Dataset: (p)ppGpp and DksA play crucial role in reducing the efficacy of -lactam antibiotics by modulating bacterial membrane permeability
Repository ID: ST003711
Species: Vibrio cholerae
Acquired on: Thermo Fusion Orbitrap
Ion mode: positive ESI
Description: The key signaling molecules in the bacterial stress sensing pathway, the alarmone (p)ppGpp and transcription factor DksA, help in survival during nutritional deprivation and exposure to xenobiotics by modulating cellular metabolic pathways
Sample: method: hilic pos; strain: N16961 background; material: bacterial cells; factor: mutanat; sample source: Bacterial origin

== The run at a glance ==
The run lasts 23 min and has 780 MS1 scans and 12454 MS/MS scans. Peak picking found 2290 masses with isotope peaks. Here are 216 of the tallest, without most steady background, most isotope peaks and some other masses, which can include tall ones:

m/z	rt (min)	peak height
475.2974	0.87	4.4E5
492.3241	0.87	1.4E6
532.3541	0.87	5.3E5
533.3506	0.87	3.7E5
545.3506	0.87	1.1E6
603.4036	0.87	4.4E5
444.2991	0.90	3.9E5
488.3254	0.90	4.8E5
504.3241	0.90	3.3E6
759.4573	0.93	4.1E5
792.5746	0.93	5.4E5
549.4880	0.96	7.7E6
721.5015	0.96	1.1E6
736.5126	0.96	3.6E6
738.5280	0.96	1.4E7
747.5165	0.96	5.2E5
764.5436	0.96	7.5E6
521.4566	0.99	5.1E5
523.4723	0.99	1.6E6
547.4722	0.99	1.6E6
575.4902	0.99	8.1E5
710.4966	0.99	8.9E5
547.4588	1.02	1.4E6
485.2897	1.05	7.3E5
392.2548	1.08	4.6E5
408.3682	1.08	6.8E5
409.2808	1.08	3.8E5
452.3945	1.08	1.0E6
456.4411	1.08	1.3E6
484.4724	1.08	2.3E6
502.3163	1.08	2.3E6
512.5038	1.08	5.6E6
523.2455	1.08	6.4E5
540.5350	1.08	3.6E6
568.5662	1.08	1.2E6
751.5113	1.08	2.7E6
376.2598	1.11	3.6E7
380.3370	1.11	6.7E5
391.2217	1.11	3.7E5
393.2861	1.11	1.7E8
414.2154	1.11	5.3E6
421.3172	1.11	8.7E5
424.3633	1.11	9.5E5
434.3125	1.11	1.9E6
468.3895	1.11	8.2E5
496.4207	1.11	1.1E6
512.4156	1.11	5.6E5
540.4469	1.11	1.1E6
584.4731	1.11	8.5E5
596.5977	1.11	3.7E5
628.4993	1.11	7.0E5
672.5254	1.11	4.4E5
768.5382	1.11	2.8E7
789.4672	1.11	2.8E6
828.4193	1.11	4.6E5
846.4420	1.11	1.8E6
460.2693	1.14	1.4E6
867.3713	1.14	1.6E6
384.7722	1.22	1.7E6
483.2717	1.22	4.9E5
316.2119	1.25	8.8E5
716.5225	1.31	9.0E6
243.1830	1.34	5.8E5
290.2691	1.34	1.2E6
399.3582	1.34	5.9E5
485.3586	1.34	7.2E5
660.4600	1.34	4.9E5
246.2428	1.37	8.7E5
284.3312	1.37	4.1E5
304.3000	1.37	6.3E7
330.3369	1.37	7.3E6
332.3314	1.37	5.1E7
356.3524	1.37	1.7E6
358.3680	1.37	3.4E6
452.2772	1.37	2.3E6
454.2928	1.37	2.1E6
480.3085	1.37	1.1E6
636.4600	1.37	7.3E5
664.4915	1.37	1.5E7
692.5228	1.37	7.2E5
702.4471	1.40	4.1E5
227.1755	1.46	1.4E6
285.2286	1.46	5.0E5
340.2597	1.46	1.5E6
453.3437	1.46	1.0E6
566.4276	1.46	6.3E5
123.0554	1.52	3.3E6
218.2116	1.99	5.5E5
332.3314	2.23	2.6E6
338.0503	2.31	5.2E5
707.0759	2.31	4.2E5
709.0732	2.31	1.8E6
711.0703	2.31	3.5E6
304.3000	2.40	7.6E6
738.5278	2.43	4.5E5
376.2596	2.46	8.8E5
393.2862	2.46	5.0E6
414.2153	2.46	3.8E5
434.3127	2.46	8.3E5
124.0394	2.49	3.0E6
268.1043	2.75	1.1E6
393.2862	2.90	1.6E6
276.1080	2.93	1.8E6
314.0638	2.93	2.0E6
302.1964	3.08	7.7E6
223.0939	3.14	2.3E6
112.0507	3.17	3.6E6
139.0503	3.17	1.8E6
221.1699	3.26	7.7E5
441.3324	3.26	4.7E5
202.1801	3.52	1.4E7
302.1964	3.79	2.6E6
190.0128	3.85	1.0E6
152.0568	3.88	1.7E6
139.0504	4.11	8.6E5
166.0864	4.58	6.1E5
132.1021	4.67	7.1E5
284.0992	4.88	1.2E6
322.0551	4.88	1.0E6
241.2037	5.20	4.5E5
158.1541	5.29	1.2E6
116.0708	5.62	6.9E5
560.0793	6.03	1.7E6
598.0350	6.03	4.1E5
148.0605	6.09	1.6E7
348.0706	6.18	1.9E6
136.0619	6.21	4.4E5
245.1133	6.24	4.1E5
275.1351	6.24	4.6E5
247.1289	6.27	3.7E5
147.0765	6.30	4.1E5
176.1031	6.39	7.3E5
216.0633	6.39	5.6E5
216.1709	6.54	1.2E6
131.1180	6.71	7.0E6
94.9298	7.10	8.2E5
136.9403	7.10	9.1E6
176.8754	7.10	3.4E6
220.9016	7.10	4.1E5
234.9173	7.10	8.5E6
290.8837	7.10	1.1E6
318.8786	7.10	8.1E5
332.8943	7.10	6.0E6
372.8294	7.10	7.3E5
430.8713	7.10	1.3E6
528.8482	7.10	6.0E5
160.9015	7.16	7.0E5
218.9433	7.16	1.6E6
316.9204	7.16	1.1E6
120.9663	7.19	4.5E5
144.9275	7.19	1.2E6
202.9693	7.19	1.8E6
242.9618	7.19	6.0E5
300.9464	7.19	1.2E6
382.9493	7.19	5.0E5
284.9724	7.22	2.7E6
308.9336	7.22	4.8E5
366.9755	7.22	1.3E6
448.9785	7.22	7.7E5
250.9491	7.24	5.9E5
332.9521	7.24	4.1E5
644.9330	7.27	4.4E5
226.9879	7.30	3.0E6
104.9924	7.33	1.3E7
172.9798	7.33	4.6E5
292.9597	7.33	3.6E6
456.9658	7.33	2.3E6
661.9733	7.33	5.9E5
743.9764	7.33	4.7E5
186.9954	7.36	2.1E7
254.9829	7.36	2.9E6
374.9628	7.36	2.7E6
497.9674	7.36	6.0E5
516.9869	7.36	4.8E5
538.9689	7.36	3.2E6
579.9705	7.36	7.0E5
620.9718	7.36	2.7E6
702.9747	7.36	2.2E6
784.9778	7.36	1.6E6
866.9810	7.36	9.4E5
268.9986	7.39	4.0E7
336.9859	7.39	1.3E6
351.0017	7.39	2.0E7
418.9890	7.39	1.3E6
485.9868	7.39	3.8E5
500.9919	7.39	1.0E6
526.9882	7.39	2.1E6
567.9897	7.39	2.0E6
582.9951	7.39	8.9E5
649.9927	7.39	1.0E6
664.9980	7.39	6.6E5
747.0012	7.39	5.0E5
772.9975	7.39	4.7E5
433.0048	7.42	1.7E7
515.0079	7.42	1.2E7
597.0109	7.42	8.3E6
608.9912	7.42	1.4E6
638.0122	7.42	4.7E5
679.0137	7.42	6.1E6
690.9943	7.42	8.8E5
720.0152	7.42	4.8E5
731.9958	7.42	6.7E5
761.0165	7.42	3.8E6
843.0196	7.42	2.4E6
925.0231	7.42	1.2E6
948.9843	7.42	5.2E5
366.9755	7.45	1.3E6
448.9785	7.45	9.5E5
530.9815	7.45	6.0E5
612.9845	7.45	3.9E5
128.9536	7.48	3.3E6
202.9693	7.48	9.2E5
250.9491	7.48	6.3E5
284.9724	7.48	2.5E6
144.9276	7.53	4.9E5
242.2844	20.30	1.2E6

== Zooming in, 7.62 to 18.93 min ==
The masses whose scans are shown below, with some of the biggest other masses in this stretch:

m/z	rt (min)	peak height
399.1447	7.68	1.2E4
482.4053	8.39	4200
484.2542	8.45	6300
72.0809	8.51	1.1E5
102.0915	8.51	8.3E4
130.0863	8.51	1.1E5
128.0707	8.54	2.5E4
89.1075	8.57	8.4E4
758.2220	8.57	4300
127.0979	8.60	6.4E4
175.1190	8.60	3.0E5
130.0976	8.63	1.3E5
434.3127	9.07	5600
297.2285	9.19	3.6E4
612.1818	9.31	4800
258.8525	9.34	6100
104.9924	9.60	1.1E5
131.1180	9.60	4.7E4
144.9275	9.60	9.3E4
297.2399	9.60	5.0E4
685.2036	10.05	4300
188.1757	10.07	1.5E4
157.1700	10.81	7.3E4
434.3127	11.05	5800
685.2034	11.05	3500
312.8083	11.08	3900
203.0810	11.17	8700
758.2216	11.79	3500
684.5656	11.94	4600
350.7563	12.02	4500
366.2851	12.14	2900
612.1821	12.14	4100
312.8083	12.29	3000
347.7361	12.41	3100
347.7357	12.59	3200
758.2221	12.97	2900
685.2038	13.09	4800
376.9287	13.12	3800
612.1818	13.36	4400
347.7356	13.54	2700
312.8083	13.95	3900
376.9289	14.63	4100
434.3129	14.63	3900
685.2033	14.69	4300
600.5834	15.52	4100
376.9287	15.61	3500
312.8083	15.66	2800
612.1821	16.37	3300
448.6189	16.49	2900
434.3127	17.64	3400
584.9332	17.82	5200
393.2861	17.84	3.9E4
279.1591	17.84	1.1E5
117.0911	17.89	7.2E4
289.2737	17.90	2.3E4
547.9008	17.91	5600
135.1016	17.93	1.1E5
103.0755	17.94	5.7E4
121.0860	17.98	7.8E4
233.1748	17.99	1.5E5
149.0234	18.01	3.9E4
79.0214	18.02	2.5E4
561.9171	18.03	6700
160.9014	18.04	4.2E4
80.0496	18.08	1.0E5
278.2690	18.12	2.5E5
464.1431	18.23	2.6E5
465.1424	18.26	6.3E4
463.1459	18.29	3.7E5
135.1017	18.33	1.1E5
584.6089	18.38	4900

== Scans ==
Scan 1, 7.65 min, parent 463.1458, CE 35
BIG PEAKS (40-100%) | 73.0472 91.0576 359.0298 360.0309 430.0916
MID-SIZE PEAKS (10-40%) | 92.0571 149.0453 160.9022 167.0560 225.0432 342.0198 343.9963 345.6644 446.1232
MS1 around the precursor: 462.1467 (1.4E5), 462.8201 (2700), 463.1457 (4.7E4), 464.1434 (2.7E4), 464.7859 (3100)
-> Reads as siloxane background ion. Confidence 0.95.

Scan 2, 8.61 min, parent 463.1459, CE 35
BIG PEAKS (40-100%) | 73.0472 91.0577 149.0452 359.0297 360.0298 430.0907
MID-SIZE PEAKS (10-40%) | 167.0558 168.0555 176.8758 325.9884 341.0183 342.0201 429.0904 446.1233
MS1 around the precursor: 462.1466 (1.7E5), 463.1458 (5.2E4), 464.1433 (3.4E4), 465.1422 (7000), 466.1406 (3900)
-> Reads as siloxane background ion. Confidence 0.95.

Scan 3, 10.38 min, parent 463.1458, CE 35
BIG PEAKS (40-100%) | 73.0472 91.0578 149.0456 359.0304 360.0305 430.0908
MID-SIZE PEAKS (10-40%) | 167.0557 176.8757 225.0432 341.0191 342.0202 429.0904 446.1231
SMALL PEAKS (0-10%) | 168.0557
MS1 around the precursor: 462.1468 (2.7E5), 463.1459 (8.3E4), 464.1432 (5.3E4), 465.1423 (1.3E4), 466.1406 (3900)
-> Reads as siloxane background ion. Confidence 0.95.

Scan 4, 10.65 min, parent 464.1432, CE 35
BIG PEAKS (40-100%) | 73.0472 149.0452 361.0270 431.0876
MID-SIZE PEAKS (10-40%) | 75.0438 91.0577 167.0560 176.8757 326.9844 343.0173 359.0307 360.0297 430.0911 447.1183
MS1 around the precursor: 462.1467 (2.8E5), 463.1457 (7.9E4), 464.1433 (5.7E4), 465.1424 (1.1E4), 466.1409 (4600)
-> Losses from the precursor: NH3 to 447.1183.

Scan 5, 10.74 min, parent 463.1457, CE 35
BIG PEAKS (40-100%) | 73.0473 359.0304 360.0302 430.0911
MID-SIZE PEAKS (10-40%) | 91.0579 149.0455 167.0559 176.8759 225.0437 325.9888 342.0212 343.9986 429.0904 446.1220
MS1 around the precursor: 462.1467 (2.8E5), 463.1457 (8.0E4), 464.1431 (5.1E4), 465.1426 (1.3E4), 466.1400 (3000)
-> Reads as siloxane background ion. Confidence 0.95.

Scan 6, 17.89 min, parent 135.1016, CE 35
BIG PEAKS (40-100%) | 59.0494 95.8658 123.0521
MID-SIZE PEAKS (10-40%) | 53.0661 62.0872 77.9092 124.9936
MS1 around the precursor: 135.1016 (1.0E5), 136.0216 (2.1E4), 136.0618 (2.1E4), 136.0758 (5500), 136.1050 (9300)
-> Ion C6H15O3+, likely [M+H]+ of C6H14O3; structure open. Some main peaks are unassigned, so the spectrum may be mixed.

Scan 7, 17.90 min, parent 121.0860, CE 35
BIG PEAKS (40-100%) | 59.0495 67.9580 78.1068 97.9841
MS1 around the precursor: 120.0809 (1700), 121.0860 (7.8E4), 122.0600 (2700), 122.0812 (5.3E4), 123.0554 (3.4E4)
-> Ion C5H13O3+, likely [M+H]+ of C5H12O3; structure open. Some main peaks are unassigned, so the spectrum may be mixed.

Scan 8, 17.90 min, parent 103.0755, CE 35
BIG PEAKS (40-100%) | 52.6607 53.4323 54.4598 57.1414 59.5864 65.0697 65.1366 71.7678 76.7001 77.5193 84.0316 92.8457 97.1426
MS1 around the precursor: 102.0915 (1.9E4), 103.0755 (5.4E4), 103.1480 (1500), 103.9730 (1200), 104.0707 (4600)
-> Ion formula probably C5H11O2+. A better scan would help confirm this. Some main peaks are unassigned, so the spectrum may be mixed.

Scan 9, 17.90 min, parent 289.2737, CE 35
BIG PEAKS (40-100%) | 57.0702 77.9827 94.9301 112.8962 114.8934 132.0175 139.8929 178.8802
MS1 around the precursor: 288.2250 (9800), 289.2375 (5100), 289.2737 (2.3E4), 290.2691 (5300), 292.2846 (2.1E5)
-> Ion formula probably C17H37O3+. A better scan would help confirm this. Some main peaks are unassigned, so the spectrum may be mixed.

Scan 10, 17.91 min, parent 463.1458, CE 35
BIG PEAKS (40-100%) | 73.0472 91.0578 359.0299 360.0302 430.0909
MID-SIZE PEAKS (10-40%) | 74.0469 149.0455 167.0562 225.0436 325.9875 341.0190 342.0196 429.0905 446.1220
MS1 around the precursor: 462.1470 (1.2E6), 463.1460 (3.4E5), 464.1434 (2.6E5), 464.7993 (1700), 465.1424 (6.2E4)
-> Reads as siloxane background ion. Confidence 0.95.

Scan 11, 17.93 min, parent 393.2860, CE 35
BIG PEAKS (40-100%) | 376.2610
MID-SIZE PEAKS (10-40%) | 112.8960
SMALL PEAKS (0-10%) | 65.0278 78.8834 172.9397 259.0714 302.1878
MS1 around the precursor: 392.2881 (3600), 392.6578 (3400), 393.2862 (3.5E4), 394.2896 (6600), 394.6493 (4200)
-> Ion formula probably C21H37N4O3+. A better scan would help confirm this. Confidence 0.87.
Peaks:
  376.2610 C21H34N3O3+ (loss of NH3)

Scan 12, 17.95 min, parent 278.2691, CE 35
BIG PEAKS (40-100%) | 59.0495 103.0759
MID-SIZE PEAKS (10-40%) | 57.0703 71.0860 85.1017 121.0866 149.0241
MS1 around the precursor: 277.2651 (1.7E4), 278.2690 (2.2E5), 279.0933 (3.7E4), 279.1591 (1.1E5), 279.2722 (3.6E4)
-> Tentatively 1-[2-(2-methoxyethoxy)ethoxy]decane, CCCCCCCCCCOCCOCCOC or a related isomer (C15H32O3, [M+NH4]+). Confidence 0.52. Likely class: Organooxygen compounds.
Peaks:
  121.0866 C5H13O3+ (loss of C10H23N)
  103.0759 C5H11O2+
  85.1017 C6H13+
  71.0860 C5H11+
  59.0495 C3H7O+
  57.0703 C4H9+

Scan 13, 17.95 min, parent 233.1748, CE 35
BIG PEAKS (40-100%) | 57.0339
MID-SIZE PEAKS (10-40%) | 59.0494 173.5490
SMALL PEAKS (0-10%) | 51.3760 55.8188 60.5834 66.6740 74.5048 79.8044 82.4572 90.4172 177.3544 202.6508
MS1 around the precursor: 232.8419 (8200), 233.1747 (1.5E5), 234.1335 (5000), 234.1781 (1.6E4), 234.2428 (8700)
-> Ion formula C12H25O4+; adduct and structure open. Confidence 0.99.
Peaks:
  59.0494 C3H7O+ (loss of C9H18O3)
  57.0339 C3H5O+ (loss of C9H20O3)

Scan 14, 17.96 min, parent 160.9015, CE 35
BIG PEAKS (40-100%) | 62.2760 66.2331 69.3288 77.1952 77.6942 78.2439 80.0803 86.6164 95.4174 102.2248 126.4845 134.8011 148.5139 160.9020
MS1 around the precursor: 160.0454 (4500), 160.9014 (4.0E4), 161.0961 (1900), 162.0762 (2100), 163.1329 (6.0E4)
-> Reads as inorganic or metal-containing ion. A better scan would help confirm this. Confidence 0.78.

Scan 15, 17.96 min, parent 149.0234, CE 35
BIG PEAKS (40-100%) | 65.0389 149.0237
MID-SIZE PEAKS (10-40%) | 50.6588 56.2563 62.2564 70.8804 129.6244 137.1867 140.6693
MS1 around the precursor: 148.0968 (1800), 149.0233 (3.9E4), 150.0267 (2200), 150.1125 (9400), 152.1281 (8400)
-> Ion formula C8H5O3+; adduct and structure open. A better scan would help confirm this. Some main peaks are unassigned, so the spectrum may be mixed.

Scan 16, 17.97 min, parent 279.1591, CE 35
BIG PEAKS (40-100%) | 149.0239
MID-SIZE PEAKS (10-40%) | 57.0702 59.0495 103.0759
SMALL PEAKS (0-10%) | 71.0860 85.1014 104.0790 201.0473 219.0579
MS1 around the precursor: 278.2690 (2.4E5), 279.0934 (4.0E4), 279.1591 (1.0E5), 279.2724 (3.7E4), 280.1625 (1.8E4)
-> Ion C16H23O4+, likely [M+H]+ of C16H22O4; structure open. Confidence 0.87.
Peaks:
  149.0239 C8H5O3+ (loss of C8H18O)
  103.0759 C5H11O2+ (loss of C11H12O2)
  85.1014 C6H13+ (loss of C10H10O4)
  71.0860 C5H11+
  59.0495 C3H7O+
  57.0702 C4H9+

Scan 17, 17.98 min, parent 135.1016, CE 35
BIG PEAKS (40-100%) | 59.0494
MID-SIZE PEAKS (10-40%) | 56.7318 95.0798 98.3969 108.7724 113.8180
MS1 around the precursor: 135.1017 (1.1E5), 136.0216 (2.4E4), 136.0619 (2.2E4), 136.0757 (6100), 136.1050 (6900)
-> Ion formula C6H15O3+; adduct and structure open. A better scan would help confirm this. Some main peaks are unassigned, so the spectrum may be mixed.

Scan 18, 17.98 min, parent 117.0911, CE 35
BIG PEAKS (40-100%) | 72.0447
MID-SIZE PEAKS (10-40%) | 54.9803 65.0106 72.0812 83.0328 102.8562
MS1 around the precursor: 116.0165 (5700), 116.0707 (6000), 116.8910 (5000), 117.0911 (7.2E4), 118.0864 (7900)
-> Ion C6H13O2+, likely [M+H]+ of C6H12O2; structure open. Some main peaks are unassigned, so the spectrum may be mixed.

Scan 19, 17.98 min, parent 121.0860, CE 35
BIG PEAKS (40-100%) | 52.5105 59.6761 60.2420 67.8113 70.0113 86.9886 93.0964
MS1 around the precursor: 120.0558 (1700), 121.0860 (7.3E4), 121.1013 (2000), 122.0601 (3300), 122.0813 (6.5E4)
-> Ion C5H13O3+, likely [M+H]+ of C5H12O3; structure open. Some main peaks are unassigned, so the spectrum may be mixed.

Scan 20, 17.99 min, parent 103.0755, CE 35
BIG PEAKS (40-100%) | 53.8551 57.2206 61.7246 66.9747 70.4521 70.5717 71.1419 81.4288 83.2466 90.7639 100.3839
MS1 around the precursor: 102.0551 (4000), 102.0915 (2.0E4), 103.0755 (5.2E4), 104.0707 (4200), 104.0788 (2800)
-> Ion formula probably C5H11O2+. A better scan would help confirm this. Some main peaks are unassigned, so the spectrum may be mixed.

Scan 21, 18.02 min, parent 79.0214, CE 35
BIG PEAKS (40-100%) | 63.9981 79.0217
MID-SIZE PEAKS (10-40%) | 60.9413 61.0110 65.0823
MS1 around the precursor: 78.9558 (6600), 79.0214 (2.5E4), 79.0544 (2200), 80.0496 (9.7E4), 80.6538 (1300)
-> Ion C2H7OS+, likely [M+H]+ of C2H6OS; structure open. Confidence 0.75.
Candidates for C2H6OS [M+H]+, with the chance of each:
  Dimethyl sulfoxide, C[S+](C)[O-] 0.21
  2-Mercaptoethanol, OCCS 0.04
  not listed 0.75
Peaks:
  79.0217 C2H7OS+ precursor
  61.0110 C2H5S+ (loss of H2O)

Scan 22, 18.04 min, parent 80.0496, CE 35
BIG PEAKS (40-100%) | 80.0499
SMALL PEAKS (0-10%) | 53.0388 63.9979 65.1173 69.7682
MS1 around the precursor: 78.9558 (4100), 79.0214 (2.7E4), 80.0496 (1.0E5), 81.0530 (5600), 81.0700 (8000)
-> Ion formula C5H6N+; adduct and structure open. Possibly formed in the source. Confidence 0.99.
Peaks:
  80.0499 C5H6N+ precursor
  53.0388 C4H5+ (loss of HCN)

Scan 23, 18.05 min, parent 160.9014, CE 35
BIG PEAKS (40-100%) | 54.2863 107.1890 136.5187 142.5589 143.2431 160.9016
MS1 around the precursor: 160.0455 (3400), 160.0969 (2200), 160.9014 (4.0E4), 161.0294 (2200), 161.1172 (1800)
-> Reads as inorganic or metal-containing ion. A better scan would help confirm this. Confidence 0.78.

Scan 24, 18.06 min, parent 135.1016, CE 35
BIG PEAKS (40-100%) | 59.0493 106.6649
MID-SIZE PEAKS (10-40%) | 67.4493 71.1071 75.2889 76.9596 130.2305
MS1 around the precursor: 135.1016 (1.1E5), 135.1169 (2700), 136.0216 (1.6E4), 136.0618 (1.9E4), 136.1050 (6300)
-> Ion formula C6H15O3+; adduct and structure open. A better scan would help confirm this. Some main peaks are unassigned, so the spectrum may be mixed.

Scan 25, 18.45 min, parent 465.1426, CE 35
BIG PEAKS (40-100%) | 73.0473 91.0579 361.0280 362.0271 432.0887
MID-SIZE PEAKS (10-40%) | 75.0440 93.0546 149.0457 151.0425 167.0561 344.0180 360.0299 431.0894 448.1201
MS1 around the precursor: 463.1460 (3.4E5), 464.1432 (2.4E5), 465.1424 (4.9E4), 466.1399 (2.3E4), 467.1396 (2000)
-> Reads as metal adduct ion. Confidence 0.81.

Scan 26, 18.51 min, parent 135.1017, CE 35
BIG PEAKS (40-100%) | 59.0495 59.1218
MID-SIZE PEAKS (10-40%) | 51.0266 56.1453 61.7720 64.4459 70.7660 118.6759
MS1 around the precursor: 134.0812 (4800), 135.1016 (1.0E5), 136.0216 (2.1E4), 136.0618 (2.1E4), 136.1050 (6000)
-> Ion formula C6H15O3+; adduct and structure open. A better scan would help confirm this. Some main peaks are unassigned, so the spectrum may be mixed.

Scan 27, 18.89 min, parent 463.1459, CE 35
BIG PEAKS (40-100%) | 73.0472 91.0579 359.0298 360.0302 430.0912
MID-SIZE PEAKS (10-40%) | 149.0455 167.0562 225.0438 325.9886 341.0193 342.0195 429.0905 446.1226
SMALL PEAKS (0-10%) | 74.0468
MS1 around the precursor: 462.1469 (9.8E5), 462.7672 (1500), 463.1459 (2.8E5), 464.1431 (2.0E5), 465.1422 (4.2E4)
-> Reads as siloxane background ion. Confidence 0.95.

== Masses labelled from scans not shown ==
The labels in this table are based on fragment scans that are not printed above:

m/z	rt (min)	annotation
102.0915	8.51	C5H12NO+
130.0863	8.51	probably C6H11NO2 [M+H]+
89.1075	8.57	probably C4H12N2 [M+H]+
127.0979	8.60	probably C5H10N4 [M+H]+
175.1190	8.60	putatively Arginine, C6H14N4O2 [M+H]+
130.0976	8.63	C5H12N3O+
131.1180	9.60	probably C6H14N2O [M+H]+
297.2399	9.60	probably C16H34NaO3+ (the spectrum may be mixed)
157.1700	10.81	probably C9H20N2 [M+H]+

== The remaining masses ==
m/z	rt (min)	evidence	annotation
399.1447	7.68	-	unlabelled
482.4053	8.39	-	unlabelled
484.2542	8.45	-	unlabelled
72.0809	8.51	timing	probably [M+H-NH3]+ of the molecule that gives 89.1075 (C4H12N2)
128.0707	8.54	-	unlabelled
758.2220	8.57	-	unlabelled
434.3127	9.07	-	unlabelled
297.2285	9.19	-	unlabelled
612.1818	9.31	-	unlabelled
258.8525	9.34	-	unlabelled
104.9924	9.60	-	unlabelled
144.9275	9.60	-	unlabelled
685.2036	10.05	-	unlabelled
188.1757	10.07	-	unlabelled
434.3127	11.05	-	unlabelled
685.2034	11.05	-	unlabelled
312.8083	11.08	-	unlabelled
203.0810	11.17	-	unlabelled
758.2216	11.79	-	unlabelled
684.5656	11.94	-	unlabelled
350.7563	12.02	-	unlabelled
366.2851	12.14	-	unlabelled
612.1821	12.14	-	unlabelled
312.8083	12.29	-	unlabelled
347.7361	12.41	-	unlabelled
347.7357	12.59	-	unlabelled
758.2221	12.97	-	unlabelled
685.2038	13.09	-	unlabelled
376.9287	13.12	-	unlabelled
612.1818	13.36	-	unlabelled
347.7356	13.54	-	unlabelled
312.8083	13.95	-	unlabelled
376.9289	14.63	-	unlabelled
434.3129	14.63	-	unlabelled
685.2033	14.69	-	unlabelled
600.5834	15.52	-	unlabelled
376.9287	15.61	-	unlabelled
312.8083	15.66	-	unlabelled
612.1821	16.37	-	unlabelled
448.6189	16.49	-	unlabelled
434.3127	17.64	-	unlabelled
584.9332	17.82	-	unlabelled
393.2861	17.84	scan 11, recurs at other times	tentatively C21H37N4O3+ (perhaps background, or a peak's tail)
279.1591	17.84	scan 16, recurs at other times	probably C16H22O4 [M+H]+ (perhaps background, or a peak's tail)
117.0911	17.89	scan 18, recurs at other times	probably C6H12O2 [M+H]+ (the spectrum may be mixed) (perhaps background, or a peak's tail)
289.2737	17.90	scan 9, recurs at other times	tentatively C17H37O3+ (the spectrum may be mixed) (perhaps background, or a peak's tail)
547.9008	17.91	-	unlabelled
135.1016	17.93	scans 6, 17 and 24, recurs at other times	probably C6H14O3 [M+H]+ (the spectrum may be mixed) (perhaps background, or a peak's tail)
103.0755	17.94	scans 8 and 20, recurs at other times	tentatively C5H11O2+ (the spectrum may be mixed) (perhaps background, or a peak's tail)
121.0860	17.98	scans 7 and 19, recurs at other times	probably C5H12O3 [M+H]+ (the spectrum may be mixed) (perhaps background, or a peak's tail)
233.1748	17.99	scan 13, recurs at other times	C12H25O4+ (perhaps background, or a peak's tail)
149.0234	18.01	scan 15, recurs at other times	probably C8H5O3+ (the spectrum may be mixed) (perhaps background, or a peak's tail)
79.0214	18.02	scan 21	probably C2H6OS [M+H]+
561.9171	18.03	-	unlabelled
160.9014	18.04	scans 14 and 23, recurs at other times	probably an inorganic or metal-containing ion (perhaps background, or a peak's tail)
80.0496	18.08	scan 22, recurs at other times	C5H6N+ (perhaps background, or a peak's tail)
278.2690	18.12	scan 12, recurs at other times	tentatively 1-[2-(2-methoxyethoxy)ethoxy]decane or an isomer, C15H32O3 [M+NH4]+, usually a lab contaminant (perhaps background, or a peak's tail)
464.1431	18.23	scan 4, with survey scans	probably an isotope peak of 462.1469
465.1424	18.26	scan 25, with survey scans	probably an isotope peak of 462.1469
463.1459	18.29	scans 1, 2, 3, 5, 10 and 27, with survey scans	probably an isotope peak of 462.1469
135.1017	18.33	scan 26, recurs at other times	probably C6H15O3+ (the spectrum may be mixed) (perhaps background, or a peak's tail)
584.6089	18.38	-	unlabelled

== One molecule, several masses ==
- At 8.57 min, 2 masses probably come from one molecule, C4H12N2: 89.1075 [M+H]+ and 72.0809 [M+H-NH3]+.